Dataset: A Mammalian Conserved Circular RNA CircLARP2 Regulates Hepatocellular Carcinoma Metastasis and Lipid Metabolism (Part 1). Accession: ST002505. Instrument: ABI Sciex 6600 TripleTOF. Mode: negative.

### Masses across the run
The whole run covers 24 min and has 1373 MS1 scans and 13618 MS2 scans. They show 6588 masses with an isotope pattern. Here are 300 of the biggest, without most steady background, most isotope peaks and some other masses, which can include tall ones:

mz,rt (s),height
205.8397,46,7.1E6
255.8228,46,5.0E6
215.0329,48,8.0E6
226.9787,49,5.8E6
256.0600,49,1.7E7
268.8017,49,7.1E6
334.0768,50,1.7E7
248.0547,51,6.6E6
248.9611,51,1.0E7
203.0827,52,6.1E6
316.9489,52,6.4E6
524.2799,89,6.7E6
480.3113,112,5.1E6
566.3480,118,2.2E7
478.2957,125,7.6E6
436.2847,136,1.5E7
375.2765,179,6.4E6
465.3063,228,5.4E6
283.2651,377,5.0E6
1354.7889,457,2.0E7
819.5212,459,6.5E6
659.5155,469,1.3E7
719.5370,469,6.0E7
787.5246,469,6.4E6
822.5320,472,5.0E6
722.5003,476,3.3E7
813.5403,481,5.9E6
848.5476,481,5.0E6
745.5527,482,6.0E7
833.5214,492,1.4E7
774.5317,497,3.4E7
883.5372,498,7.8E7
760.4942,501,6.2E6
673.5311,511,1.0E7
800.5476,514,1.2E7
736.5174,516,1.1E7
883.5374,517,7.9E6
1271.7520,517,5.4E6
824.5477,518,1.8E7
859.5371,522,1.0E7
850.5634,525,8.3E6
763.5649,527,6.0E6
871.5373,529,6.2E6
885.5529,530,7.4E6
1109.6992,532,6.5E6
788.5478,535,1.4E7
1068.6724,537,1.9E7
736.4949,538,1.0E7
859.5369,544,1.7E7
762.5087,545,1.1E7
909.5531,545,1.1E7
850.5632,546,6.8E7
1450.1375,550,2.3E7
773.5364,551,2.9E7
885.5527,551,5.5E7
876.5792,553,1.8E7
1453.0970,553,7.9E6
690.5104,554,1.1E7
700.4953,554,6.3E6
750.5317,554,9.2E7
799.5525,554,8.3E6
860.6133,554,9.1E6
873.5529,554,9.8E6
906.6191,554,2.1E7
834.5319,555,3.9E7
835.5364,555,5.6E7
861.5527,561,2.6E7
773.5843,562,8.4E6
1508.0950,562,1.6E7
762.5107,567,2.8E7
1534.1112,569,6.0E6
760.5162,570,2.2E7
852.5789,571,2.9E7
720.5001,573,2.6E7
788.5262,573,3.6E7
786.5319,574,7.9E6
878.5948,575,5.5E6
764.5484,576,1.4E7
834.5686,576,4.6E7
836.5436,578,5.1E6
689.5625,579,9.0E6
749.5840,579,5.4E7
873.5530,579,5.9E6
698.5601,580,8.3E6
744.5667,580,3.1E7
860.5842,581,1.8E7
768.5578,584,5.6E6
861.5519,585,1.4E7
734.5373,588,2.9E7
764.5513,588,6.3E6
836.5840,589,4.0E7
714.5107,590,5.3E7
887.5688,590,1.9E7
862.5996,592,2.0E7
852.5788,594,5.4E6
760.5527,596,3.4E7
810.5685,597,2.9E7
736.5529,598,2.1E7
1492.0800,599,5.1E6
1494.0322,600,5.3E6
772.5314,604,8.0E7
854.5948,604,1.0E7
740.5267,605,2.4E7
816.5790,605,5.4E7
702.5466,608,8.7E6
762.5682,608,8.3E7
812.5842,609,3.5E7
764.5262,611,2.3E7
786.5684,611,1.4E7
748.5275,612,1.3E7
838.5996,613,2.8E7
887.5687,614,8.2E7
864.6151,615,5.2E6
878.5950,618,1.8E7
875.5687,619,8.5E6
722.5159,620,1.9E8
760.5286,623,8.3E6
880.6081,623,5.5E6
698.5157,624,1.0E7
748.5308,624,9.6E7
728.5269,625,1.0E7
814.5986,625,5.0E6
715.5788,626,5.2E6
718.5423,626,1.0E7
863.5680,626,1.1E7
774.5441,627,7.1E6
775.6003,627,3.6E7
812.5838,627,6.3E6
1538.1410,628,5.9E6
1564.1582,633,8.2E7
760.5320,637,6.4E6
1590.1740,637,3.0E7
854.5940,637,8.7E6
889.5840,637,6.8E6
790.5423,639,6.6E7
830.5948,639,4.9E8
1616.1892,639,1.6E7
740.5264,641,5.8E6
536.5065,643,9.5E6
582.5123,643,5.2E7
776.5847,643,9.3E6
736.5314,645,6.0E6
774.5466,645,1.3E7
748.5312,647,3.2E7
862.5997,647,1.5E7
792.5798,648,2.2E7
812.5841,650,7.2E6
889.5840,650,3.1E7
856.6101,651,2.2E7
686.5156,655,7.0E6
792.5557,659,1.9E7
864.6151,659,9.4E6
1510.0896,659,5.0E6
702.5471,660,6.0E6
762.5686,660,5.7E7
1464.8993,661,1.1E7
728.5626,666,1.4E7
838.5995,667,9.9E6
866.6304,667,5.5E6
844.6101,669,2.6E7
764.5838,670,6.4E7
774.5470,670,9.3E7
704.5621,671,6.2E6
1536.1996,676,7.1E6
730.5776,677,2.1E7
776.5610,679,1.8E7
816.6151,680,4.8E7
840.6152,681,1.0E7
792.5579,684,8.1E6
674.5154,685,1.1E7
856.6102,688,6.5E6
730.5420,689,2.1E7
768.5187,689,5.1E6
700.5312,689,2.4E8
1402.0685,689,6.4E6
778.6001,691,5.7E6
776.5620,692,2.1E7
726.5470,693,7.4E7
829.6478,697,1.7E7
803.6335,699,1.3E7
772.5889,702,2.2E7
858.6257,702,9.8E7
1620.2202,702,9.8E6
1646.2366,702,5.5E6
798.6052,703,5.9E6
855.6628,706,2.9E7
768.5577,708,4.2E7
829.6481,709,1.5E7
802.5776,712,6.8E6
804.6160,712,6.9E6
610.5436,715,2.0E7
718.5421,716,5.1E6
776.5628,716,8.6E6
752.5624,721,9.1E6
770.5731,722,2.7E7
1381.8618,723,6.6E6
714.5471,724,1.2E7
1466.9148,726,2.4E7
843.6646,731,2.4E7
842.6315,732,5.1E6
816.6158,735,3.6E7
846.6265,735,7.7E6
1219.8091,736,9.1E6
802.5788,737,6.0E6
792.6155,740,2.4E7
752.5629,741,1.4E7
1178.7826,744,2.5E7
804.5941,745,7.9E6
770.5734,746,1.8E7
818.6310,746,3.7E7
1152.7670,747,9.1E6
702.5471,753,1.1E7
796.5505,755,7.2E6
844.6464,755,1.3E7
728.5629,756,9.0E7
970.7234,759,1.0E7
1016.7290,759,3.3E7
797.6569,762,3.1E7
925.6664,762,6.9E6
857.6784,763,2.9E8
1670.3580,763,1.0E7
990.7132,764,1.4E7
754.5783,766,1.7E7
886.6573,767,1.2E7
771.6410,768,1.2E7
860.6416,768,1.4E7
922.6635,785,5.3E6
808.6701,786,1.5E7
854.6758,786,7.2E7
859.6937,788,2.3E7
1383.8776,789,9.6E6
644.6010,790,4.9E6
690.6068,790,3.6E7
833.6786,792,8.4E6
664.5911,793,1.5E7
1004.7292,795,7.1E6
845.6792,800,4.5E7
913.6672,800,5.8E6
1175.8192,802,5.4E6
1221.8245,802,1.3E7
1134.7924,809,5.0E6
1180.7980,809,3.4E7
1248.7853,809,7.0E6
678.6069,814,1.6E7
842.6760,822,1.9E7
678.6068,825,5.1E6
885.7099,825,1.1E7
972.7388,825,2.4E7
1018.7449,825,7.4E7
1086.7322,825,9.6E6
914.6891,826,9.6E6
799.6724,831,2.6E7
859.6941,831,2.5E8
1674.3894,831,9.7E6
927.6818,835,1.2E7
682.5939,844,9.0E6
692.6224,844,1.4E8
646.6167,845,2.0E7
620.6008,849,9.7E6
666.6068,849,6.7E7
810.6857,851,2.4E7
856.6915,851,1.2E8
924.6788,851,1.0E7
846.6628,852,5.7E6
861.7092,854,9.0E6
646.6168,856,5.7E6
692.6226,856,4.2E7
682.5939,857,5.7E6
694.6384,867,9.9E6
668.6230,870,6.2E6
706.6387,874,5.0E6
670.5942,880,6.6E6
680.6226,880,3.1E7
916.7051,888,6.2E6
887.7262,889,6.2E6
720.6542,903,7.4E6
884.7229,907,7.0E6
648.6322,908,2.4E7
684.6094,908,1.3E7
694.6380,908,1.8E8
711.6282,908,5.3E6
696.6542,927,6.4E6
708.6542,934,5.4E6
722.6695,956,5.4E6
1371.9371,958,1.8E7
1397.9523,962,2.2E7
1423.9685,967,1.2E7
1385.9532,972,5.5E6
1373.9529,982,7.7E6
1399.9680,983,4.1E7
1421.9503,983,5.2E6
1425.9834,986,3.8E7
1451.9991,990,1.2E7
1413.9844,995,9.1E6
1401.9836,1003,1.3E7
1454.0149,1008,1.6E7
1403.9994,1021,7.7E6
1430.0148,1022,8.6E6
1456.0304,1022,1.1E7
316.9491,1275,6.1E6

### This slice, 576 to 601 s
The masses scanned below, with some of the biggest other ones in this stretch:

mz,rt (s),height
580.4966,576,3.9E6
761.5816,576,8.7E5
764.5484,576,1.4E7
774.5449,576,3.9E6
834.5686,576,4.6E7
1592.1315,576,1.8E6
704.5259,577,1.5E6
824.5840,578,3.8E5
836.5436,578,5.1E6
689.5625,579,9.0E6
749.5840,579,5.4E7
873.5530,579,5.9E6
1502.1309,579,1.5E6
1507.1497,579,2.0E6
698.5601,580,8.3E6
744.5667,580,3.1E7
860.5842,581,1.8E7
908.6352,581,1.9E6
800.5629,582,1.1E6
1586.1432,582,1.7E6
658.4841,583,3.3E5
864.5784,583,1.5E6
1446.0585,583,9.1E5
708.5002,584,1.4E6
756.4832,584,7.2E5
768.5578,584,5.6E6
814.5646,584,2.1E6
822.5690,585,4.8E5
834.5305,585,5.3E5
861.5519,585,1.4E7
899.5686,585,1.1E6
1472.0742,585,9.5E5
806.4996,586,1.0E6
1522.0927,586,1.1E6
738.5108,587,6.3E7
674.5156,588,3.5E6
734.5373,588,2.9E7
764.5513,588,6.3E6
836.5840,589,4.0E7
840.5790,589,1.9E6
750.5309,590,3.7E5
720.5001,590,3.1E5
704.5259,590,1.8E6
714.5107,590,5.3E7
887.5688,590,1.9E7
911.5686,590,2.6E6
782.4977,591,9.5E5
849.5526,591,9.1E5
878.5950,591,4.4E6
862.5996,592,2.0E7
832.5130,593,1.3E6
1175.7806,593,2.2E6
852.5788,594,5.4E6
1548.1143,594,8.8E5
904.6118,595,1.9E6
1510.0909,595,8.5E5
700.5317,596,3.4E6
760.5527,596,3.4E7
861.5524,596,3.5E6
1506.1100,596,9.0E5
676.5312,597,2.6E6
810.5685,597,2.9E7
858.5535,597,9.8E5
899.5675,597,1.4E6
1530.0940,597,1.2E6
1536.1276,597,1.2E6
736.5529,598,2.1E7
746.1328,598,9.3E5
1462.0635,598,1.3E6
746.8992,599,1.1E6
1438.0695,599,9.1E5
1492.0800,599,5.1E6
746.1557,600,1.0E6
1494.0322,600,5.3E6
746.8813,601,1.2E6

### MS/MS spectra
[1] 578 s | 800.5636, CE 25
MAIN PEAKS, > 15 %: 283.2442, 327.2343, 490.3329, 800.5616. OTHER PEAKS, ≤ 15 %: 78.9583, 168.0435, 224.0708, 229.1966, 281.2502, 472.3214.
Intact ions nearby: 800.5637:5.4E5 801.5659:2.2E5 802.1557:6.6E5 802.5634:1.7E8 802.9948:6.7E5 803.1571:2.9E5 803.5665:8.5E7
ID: Ion formula C47H79NO7P-; adduct and structure open. Likely class: Glycerophospholipids.
Assigned peaks:
m/z 224.0708 C7H15NO5P-
m/z 229.1966 C17H25-
m/z 281.2502 C18H33O2-
m/z 283.2442 C21H31-
m/z 327.2343 C22H31O2-
m/z 472.3214 C25H47NO5P-
m/z 800.5616 C47H79NO7P- precursor

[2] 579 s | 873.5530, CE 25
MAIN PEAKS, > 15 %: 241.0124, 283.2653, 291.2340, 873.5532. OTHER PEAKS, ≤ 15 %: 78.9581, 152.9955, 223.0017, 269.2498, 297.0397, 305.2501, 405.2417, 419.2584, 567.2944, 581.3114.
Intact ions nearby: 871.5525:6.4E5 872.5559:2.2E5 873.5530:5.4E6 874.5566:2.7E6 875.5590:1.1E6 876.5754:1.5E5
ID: PI 18:0_19:3, C46H83O13P, [M-H]-; phosphatidylinositol by its class-specific fragments. Chain lengths come from the fragments; sn-positions and double-bond positions are open.
Assigned peaks:
m/z 152.9955 C3H6O5P-
m/z 223.0017 C6H8O7P-
m/z 241.0124 C6H10O8P-
m/z 269.2498 C17H33O2-
m/z 283.2653 C18H35O2-
m/z 291.2340 C19H31O2-
m/z 297.0397 C9H14O9P-
m/z 305.2501 C20H33O2-
m/z 405.2417 C20H38O6P-
m/z 419.2584 C21H40O6P-
m/z 567.2944 C26H48O11P-
m/z 581.3114 C27H50O11P-
m/z 873.5532 C46H82O13P- precursor

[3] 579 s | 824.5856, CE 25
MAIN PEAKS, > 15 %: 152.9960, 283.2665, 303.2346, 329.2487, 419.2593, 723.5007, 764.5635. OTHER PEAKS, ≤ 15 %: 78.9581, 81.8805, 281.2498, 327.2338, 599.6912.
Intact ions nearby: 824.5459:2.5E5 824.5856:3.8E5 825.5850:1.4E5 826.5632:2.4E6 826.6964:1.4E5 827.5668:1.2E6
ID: Tentative composition C46H83NO9P-.
Assigned peaks:
m/z 152.9960 C3H6O5P-
m/z 281.2498 C18H33O2-
m/z 303.2346 C20H31O2-
m/z 327.2338 C22H31O2-
m/z 329.2487 C22H33O2-
m/z 723.5007 C41H72O8P-
m/z 764.5635 C44H79NO7P- loss of C2H4O2

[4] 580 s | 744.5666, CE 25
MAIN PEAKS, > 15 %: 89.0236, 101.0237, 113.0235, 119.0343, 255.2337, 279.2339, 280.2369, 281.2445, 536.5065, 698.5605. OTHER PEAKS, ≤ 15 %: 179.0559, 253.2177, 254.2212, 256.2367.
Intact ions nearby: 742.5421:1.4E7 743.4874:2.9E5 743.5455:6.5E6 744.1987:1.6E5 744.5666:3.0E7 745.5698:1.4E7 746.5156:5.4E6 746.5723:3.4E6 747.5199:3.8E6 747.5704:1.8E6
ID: Ion formula C41H78NO10-; adduct and structure open.
Assigned peaks:
m/z 119.0343 C4H7O4-
m/z 179.0559 C6H11O6-
m/z 253.2177 C16H29O2-
m/z 255.2337 C16H31O2-
m/z 279.2339 C18H31O2-
m/z 536.5065 C34H66NO3-
m/z 698.5605 C40H76NO8- loss of CH2O2

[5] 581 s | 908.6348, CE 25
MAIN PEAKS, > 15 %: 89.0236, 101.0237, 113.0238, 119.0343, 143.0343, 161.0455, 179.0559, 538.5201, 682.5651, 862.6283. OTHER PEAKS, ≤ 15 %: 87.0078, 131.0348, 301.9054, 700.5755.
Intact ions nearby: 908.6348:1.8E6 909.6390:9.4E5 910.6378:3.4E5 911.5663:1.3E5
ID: Ion formula C47H90NO15-; adduct and structure open.
Assigned peaks:
m/z 113.0238 C5H5O3-
m/z 161.0455 C6H9O5-
m/z 179.0559 C6H11O6-
m/z 682.5651 C40H76NO7-
m/z 700.5755 C40H78NO8-
m/z 862.6283 C46H88NO13- loss of CH2O2

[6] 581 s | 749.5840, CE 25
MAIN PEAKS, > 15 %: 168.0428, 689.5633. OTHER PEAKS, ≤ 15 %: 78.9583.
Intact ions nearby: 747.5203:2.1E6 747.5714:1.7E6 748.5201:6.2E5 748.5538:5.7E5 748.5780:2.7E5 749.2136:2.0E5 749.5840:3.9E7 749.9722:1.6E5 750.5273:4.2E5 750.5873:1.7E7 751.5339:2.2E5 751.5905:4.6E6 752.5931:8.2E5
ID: SM 34:0;O2, C39H81N2O6P, [M+HCOO]-; sphingomyelin by its class-specific fragments.
Assigned peaks:
m/z 168.0428 C4H11NO4P-
m/z 689.5633 C38H78N2O6P- loss of C2H4O2

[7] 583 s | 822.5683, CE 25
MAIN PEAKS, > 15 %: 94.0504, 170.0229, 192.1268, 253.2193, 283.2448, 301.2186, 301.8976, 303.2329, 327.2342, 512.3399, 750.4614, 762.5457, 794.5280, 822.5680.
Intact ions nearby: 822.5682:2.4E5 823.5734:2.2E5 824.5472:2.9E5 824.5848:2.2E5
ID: Tentative composition C46H81NO9P-.
Assigned peaks:
m/z 94.0504 C2H8NO3-
m/z 170.0229 C3H9NO5P-
m/z 283.2448 C21H31-
m/z 301.2186 C20H29O2-
m/z 303.2329 C20H31O2-
m/z 327.2342 C22H31O2-
m/z 512.3399 C31H46NO5-
m/z 762.5457 C44H77NO7P- loss of C2H4O2
m/z 822.5680 C46H81NO9P- precursor

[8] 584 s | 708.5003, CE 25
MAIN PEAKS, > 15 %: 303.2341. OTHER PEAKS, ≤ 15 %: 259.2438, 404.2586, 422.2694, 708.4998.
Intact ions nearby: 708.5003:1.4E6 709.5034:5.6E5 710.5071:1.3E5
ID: Likely formula C40H72NO7P ([M-H]-, ion C40H71NO7P-). Likely class: Glycerophospholipids.
Assigned peaks:
m/z 259.2438 C19H31-
m/z 303.2341 C20H31O2-
m/z 404.2586 C20H39NO5P-
m/z 422.2694 C20H41NO6P-
m/z 708.4998 C40H71NO7P- precursor

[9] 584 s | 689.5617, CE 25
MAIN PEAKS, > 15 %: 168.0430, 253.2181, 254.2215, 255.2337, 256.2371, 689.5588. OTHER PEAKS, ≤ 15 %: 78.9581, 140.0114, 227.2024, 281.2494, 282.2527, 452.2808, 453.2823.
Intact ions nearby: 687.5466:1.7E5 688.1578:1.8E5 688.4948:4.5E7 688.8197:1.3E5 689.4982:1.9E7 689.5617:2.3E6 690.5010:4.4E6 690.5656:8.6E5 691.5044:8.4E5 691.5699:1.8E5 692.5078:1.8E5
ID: Appears at about the same time as scan 6, which has this ion among its fragments, so it may be a piece formed before the scan. Without that clue: Ion formula C38H78N2O6P-; adduct and structure open. Another ion of the same compound would help confirm this.
Assigned peaks:
m/z 140.0114 C2H7NO4P-
m/z 168.0430 C4H11NO4P-
m/z 253.2181 C16H29O2-
m/z 255.2337 C16H31O2-
m/z 281.2494 C18H33O2-
m/z 689.5588 C38H78N2O6P- precursor

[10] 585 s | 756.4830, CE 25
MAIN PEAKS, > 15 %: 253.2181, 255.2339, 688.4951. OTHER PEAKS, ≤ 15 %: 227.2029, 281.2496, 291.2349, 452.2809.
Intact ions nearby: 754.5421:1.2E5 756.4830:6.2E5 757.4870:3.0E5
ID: Tentative formulas, best first: C40H71NO10P-, score 0.49. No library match.

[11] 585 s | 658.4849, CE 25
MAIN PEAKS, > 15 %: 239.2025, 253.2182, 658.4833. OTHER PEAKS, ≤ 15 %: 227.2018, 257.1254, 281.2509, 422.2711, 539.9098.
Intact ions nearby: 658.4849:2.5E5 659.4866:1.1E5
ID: Likely formula C36H70NO7P ([M-H]-, ion C36H69NO7P-). Likely class: Glycerophospholipids.
Assigned peaks:
m/z 227.2018 C14H27O2-
m/z 239.2025 C15H27O2-
m/z 253.2182 C16H29O2-
m/z 658.4833 C36H69NO7P- precursor

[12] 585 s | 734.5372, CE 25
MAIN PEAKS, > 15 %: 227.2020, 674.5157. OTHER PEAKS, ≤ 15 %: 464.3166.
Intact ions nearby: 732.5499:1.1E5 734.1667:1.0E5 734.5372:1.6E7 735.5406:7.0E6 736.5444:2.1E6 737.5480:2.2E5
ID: Ion formula C39H77NO9P-; adduct and structure open. Likely class: Glycerophospholipids.
Assigned peaks:
m/z 227.2020 C14H27O2-
m/z 464.3166 C23H47NO6P-
m/z 674.5157 C37H73NO7P- loss of C2H4O2

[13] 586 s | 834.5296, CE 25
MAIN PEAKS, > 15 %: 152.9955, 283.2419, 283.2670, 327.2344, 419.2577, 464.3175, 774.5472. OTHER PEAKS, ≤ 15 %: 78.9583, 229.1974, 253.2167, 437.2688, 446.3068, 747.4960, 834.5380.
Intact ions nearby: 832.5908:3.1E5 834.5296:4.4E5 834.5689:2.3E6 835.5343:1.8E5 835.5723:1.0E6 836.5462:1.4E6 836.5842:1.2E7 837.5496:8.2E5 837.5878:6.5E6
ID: Ion formula C46H77NO10P-; adduct and structure open.
Assigned peaks:
m/z 152.9955 C3H6O5P-
m/z 229.1974 C17H25-
m/z 327.2344 C22H31O2-
m/z 419.2577 C21H40O6P-
m/z 437.2688 C21H42O7P-
m/z 446.3068 C30H40NO2-
m/z 464.3175 C30H42NO3-
m/z 834.5380 C46H77NO10P- precursor

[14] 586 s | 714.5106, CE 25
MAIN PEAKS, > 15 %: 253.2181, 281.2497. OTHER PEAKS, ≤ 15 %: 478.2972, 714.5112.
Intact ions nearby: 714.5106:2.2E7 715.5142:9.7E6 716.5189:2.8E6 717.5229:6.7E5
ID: Lipid: PE 16:1_18:1 (C39H74NO8P, [M-H]-).
Assigned peaks:
m/z 253.2181 C16H29O2-
m/z 281.2497 C18H33O2-
m/z 714.5112 C39H73NO8P- precursor

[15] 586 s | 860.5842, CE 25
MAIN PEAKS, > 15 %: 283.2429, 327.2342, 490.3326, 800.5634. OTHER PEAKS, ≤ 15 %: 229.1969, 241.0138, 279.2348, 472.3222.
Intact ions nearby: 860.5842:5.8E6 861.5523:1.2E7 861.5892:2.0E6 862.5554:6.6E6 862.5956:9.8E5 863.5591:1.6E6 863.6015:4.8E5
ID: A weak lead: PC O-40:8, C48H82NO7P, [M+HCOO]-.
Assigned peaks:
m/z 229.1969 C17H25-
m/z 279.2348 C18H31O2-
m/z 327.2342 C22H31O2-
m/z 490.3326 C25H49NO6P-
m/z 800.5634 C47H79NO7P- loss of C2H4O2

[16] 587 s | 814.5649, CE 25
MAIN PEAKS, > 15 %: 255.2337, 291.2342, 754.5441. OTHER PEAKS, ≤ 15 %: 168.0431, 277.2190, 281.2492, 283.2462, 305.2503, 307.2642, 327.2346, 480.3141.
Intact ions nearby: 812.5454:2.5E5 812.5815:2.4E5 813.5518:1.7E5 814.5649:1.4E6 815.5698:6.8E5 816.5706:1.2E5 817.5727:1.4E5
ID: phosphatidylcholine; PC 16:0_19:3; C43H80NO8P; [M+HCOO]-.
Assigned peaks:
m/z 255.2337 C16H31O2-
m/z 277.2190 C18H29O2-
m/z 281.2492 C18H33O2-
m/z 291.2342 C19H31O2-
m/z 305.2503 C20H33O2-
m/z 327.2346 C22H31O2-

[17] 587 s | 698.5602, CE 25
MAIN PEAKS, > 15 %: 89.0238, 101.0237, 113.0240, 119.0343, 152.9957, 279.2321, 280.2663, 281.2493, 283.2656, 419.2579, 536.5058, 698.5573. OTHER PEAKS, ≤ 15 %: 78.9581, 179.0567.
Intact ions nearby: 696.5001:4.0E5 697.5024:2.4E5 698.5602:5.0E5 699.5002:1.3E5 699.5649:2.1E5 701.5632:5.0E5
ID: Appears at about the same time as scan 4, which has this ion among its fragments, so it may be a piece formed before the scan. Without that clue: Likely formula C40H77NO8 ([M-H]-, ion C40H76NO8-).
Assigned peaks:
m/z 89.0238 C3H5O3-
m/z 113.0240 C5H5O3-
m/z 179.0567 C6H11O6-
m/z 280.2663 C18H34NO-
m/z 281.2493 C18H33O2-
m/z 283.2656 C18H35O2-
m/z 536.5058 C34H66NO3-
m/z 698.5573 C40H76NO8- precursor

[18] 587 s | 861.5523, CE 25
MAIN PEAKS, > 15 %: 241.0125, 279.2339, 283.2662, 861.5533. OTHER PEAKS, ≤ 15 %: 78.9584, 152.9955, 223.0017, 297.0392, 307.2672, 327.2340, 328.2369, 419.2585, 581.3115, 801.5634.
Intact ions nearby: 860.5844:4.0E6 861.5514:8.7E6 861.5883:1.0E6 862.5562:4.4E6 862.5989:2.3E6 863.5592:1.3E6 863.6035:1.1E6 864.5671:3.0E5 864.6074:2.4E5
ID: PI 18:0_18:2, C45H83O13P, [M-H]-; phosphatidylinositol by its class-specific fragments.
Assigned peaks:
m/z 78.9584 O3P-
m/z 152.9955 C3H6O5P-
m/z 223.0017 C6H8O7P-
m/z 241.0125 C6H10O8P-
m/z 279.2339 C18H31O2-
m/z 297.0392 C9H14O9P-
m/z 327.2340 C22H31O2-
m/z 419.2585 C21H40O6P-
m/z 581.3115 C27H50O11P-
m/z 861.5533 C45H82O13P- precursor

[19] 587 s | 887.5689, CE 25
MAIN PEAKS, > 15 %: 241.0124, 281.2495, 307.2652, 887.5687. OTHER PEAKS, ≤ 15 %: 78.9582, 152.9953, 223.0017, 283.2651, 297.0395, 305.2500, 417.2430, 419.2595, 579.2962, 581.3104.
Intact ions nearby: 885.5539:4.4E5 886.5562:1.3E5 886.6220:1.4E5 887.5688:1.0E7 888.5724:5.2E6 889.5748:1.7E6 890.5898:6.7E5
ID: PI 18:1_20:2, C47H85O13P, [M-H]-; phosphatidylinositol by its class-specific fragments. Double-bond positions are not determined.
Assigned peaks:
m/z 152.9953 C3H6O5P-
m/z 223.0017 C6H8O7P-
m/z 241.0124 C6H10O8P-
m/z 281.2495 C18H33O2-
m/z 283.2651 C18H35O2-
m/z 297.0395 C9H14O9P-
m/z 305.2500 C20H33O2-
m/z 307.2652 C20H35O2-
m/z 417.2430 C21H38O6P-
m/z 419.2595 C28H35O3-
m/z 579.2962 C27H48O11P-
m/z 581.3104 C27H50O11P-
m/z 887.5687 C47H84O13P- precursor

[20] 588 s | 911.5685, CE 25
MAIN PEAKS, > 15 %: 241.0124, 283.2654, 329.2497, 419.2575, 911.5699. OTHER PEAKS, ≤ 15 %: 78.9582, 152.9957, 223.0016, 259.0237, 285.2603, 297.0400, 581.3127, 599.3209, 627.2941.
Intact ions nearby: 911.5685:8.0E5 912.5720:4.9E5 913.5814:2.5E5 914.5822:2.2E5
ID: Fragments are those of a phosphatidylinositol. Mass fits PI 18:0_22:5, C49H85O13P, as [M-H]-. Chain lengths come from the fragments; sn-positions and double-bond positions are open.
Assigned peaks:
m/z 152.9957 C3H6O5P-
m/z 223.0016 C6H8O7P-
m/z 241.0124 C6H10O8P-
m/z 259.0237 C6H12O9P-
m/z 283.2654 C18H35O2-
m/z 285.2603 C21H33-
m/z 329.2497 C22H33O2-
m/z 419.2575 C21H40O6P-
m/z 581.3127 C27H50O11P-
m/z 599.3209 C27H52O12P-
m/z 627.2941 C31H48O11P-
m/z 911.5699 C49H84O13P- precursor

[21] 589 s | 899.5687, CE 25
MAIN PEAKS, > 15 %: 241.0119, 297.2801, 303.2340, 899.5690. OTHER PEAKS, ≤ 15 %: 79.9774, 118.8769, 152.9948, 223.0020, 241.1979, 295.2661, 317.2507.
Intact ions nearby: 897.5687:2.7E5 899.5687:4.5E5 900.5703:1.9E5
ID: phosphatidylinositol; PI 19:0_20:4; C48H85O13P; [M-H]-. Double-bond positions are not determined.
Assigned peaks:
m/z 223.0020 C6H8O7P-
m/z 241.0119 C6H10O8P-
m/z 295.2661 C19H35O2-
m/z 297.2801 C19H37O2-
m/z 303.2340 C20H31O2-
m/z 899.5690 C48H84O13P- precursor

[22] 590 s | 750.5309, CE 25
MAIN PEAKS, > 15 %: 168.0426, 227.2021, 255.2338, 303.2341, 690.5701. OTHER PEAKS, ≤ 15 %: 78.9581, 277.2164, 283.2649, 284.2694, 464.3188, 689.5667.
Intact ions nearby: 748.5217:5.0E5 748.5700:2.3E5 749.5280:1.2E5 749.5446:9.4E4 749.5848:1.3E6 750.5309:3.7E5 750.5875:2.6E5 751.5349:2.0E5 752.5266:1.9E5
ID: Ion formula C39H77NO10P-; adduct and structure open. Another ion of the same compound would help confirm this.
Assigned peaks:
m/z 168.0426 C4H11NO4P-
m/z 227.2021 C14H27O2-
m/z 255.2338 C16H31O2-
m/z 283.2649 C18H35O2-
m/z 303.2341 C20H31O2-

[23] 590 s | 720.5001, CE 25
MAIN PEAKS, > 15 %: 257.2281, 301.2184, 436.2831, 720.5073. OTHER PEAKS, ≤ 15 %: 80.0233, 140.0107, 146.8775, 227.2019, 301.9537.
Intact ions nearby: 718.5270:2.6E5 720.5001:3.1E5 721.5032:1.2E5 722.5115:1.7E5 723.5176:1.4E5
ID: A weak lead: PE O-36:6, C41H72NO7P, [M-H]-.
Assigned peaks:
m/z 227.2019 C14H27O2-
m/z 257.2281 C19H29-
m/z 301.2184 C20H29O2-
m/z 720.5073 C41H71NO7P- precursor

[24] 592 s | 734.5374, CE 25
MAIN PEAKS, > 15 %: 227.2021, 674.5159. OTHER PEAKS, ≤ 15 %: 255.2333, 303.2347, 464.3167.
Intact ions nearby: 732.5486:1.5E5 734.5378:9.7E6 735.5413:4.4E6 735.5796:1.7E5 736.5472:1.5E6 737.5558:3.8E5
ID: Ion formula C39H77NO9P-; adduct and structure open. Likely class: Glycerophospholipids.
Assigned peaks:
m/z 227.2021 C14H27O2-
m/z 464.3167 C23H47NO6P-
m/z 674.5159 C37H73NO7P- loss of C2H4O2

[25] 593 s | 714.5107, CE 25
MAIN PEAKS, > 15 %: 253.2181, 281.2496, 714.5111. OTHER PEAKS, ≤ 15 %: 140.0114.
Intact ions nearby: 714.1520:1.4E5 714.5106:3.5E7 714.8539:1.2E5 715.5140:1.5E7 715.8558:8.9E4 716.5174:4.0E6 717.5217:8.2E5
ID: phosphatidylethanolamine; PE 16:1_18:1; C39H74NO8P; [M-H]-.
Assigned peaks:
m/z 253.2181 C16H29O2-
m/z 281.2496 C18H33O2-
m/z 714.5111 C39H73NO8P- precursor

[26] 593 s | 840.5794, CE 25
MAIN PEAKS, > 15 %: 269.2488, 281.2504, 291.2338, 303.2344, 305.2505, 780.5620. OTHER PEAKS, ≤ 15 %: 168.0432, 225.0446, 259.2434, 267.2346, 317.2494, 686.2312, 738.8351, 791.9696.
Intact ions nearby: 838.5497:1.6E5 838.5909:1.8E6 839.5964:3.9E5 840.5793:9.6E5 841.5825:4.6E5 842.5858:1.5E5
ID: Tentative composition C46H83NO10P-.
Assigned peaks:
m/z 168.0432 C4H11NO4P-
m/z 259.2434 C19H31-
m/z 267.2346 C17H31O2-
m/z 269.2488 C17H33O2-
m/z 281.2504 C18H33O2-
m/z 291.2338 C19H31O2-
m/z 303.2344 C20H31O2-
m/z 317.2494 C21H33O2-

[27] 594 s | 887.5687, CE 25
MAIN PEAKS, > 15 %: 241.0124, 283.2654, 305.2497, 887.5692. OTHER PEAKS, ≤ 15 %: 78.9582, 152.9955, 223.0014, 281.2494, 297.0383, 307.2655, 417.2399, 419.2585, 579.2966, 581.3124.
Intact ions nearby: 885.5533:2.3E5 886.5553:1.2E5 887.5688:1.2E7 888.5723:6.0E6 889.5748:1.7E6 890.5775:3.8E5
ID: The fragments point to phosphatidylinositol: PI 18:0_20:3, C47H85O13P, [M-H]-.
Assigned peaks:
m/z 152.9955 C3H6O5P-
m/z 223.0014 C6H8O7P-
m/z 241.0124 C6H10O8P-
m/z 281.2494 C18H33O2-
m/z 283.2654 C18H35O2-
m/z 297.0383 C9H14O9P-
m/z 305.2497 C20H33O2-
m/z 307.2655 C20H35O2-
m/z 419.2585 C21H40O6P-
m/z 579.2966 C27H48O11P-
m/z 581.3124 C27H50O11P-
m/z 887.5692 C47H84O13P- precursor

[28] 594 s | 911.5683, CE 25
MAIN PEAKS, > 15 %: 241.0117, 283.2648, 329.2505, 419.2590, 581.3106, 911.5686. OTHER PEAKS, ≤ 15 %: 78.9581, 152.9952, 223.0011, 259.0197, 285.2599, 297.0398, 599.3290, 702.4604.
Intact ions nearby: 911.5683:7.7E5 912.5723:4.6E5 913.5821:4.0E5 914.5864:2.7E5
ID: Fragments are those of a phosphatidylinositol. Mass fits PI 18:0_22:5, C49H85O13P, as [M-H]-.
Assigned peaks:
m/z 223.0011 C6H8O7P-
m/z 241.0117 C6H10O8P-
m/z 283.2648 C18H35O2-
m/z 285.2599 C21H33-
m/z 297.0398 C9H14O9P-
m/z 329.2505 C22H33O2-
m/z 419.2590 C21H40O6P-
m/z 581.3106 C27H50O11P-
m/z 911.5686 C49H84O13P- precursor

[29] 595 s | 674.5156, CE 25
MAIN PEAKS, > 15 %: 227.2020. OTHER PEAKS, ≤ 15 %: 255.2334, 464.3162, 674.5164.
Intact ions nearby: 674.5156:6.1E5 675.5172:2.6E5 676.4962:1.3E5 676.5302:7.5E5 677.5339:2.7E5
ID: Comes out with scan 12, which has this ion among its fragments, so it may be a piece broken off in the ion source. From this scan alone: Likely formula C37H74NO7P ([M-H]-, ion C37H73NO7P-). Likely class: Glycerophospholipids.
Assigned peaks:
m/z 227.2020 C14H27O2-
m/z 255.2334 C16H31O2-
m/z 464.3162 C23H47NO6P-
m/z 674.5164 C37H73NO7P- precursor

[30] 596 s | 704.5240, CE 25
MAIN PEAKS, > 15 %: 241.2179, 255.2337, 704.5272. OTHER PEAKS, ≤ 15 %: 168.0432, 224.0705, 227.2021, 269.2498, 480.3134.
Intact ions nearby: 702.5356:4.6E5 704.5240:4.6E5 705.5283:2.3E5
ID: Likely formula C38H76NO8P ([M-H]-, ion C38H75NO8P-). Likely class: Glycerophospholipids.
Chance of each structure for C38H76NO8P [M-H]-:
PE-NMe2(16:0/15:0), CCCCCCCCCCCCCCCC(=O)OCC(COP(=O)(O)OCCN(C)C)OC(=O)CCCCCCCCCCCCCC, p=13%
not listed, p=87%
Assigned peaks:
m/z 227.2021 C14H27O2-
m/z 241.2179 C15H29O2-
m/z 255.2337 C16H31O2-
m/z 704.5272 C38H75NO8P- precursor

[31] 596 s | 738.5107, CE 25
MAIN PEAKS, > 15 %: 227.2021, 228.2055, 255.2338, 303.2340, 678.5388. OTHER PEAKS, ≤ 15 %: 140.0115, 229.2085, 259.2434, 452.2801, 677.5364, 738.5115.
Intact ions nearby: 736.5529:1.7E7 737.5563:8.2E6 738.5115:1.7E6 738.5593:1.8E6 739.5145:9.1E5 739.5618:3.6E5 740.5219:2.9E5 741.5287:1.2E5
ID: Likely formula C41H74NO8P ([M-H]-, ion C41H73NO8P-).
Assigned peaks:
m/z 140.0115 C2H7NO4P-
m/z 227.2021 C14H27O2-
m/z 255.2338 C16H31O2-
m/z 259.2434 C19H31-
m/z 303.2340 C20H31O2-
m/z 452.2801 C21H43NO7P-
m/z 738.5115 C41H73NO8P- precursor

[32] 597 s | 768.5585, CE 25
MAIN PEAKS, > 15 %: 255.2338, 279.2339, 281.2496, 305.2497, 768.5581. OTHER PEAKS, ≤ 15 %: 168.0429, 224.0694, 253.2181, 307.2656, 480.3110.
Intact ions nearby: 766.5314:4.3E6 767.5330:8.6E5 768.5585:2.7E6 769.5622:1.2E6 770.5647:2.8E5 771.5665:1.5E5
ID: Comes out with scan 16, and together they fit one molecule, C43H80NO8P, as [M+HCOO]- there and [M-H]- here. [M-H]- of PE 38:3, C43H80NO8P.
Assigned peaks:
m/z 168.0429 C4H11NO4P-
m/z 253.2181 C16H29O2-
m/z 255.2338 C16H31O2-
m/z 279.2339 C18H31O2-
m/z 281.2496 C18H33O2-
m/z 305.2497 C20H33O2-
m/z 480.3110 C23H47NO7P-
m/z 768.5581 C43H79NO8P- precursor

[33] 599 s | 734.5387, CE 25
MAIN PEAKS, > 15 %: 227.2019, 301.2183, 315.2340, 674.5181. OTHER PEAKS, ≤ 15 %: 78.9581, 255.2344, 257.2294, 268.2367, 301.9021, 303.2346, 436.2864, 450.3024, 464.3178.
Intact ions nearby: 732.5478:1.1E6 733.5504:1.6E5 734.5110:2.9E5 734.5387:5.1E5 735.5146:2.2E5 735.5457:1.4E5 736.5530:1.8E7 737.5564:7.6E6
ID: A weak lead: PC O-30:1, C38H76NO7P, [M+HCOO]-.
Assigned peaks:
m/z 227.2019 C14H27O2-
m/z 255.2344 C16H31O2-
m/z 301.2183 C20H29O2-
m/z 303.2346 C20H31O2-
m/z 315.2340 C21H31O2-

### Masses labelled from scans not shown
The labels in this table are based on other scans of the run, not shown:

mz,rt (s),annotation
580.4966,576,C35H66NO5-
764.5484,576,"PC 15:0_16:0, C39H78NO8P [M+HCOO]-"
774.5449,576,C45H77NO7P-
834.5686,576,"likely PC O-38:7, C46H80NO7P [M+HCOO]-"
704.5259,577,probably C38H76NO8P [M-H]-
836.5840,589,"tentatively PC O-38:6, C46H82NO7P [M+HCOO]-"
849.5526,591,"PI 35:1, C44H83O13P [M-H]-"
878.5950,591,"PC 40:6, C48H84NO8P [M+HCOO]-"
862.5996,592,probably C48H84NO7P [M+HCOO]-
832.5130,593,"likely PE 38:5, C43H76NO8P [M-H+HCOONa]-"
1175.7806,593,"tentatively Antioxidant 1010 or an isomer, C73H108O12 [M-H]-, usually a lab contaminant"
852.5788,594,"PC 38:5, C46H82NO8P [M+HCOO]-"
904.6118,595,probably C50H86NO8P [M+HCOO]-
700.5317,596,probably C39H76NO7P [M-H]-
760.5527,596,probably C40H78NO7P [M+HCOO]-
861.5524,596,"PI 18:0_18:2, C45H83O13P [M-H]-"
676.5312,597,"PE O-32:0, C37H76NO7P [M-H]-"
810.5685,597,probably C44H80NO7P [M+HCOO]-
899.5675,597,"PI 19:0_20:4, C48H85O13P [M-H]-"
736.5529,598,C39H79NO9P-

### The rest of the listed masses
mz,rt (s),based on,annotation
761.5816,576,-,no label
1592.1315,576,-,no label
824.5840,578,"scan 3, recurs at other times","tentatively C46H83NO9P- (perhaps background, or a peak's tail)"
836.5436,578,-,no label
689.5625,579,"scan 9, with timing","C38H78N2O6P-, probably an in-source fragment of the molecule that gives 749.5840 (SM 34:0;O2)"
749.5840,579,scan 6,"SM 34:0;O2, C39H81N2O6P [M+HCOO]-"
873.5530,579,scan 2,"PI 18:0_19:3, C46H83O13P [M-H]-"
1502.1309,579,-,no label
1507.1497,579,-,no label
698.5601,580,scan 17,probably C40H77NO8 [M-H]-
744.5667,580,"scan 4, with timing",probably [M+HCOO]- of the molecule that gives 698.5601 (C40H77NO8)
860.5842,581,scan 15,"tentatively PC O-40:8, C48H82NO7P [M+HCOO]-"
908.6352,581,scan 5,C47H90NO15-
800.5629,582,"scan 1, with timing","C47H79NO7P-, probably an in-source fragment of the molecule that gives 860.5842 (tentatively PC O-40:8)"
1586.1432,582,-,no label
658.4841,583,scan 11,probably C36H70NO7P [M-H]-
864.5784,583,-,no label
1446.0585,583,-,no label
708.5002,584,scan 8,probably C40H72NO7P [M-H]-
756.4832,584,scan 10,no label
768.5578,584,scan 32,"PE 38:3, C43H80NO8P [M-H]-"
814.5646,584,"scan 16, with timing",probably [M+HCOO]- of the molecule that gives 768.5578 (PE 38:3)
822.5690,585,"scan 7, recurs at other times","tentatively C46H81NO9P- (perhaps background, or a peak's tail)"
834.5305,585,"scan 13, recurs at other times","C46H77NO10P- (perhaps background, or a peak's tail)"
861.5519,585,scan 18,"PI 18:0_18:2, C45H83O13P [M-H]-"
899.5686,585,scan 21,"PI 19:0_20:4, C48H85O13P [M-H]-"
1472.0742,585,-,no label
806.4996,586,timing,probably [M-H+HCOONa]- of the molecule that gives 738.5108 (C41H74NO8P)
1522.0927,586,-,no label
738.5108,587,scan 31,probably C41H74NO8P [M-H]-
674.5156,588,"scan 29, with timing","C37H73NO7P-, probably an in-source fragment of the molecule that gives 734.5373 (tentatively PC O-30:1)"
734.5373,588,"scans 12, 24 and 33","tentatively PC O-30:1, C38H76NO7P [M+HCOO]-"
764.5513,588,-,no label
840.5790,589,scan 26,tentatively C46H83NO10P-
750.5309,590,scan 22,probably C39H77NO10P-
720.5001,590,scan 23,"tentatively PE O-36:6, C41H72NO7P [M-H]-"
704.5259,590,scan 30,probably C38H76NO8P [M-H]-
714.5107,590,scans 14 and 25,"PE 16:1_18:1, C39H74NO8P [M-H]-"
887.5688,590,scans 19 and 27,"PI 18:1_20:2, C47H85O13P [M-H]-"
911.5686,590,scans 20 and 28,"PI 18:0_22:5, C49H85O13P [M-H]-"
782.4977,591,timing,probably [M-H+HCOONa]- of the molecule that gives 714.5107 (PE 16:1_18:1)
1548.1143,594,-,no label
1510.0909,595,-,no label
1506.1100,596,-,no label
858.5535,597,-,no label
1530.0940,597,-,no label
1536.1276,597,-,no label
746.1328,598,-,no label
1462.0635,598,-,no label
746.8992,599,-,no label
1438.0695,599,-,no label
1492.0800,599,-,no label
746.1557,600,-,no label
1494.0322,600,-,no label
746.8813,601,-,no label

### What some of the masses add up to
- At 579 s, 2 masses probably come from one molecule, SM 34:0;O2 (C39H81N2O6P): 749.5840 [M+HCOO]- and 689.5625 fragment.
- At 580 s, 2 masses probably come from one molecule, C40H77NO8: 698.5601 [M-H]- and 744.5667 [M+HCOO]-.
- At 581 s, 2 masses probably come from one molecule, tentatively PC O-40:8 (C48H82NO7P): 860.5842 [M+HCOO]- and 800.5629 fragment.
- At 584 s, 2 masses probably come from one molecule, PE 38:3 (C43H80NO8P): 768.5578 [M-H]- and 814.5646 [M+HCOO]-.
- At 587 s, 2 masses probably come from one molecule, C41H74NO8P: 738.5108 [M-H]- and 806.4996 [M-H+HCOONa]-.
- At 588 s, 2 masses probably come from one molecule, tentatively PC O-30:1 (C38H76NO7P): 734.5373 [M+HCOO]- and 674.5156 fragment.
- At 590 s, 2 masses probably come from one molecule, PE 16:1_18:1 (C39H74NO8P): 714.5107 [M-H]- and 782.4977 [M-H+HCOONa]-.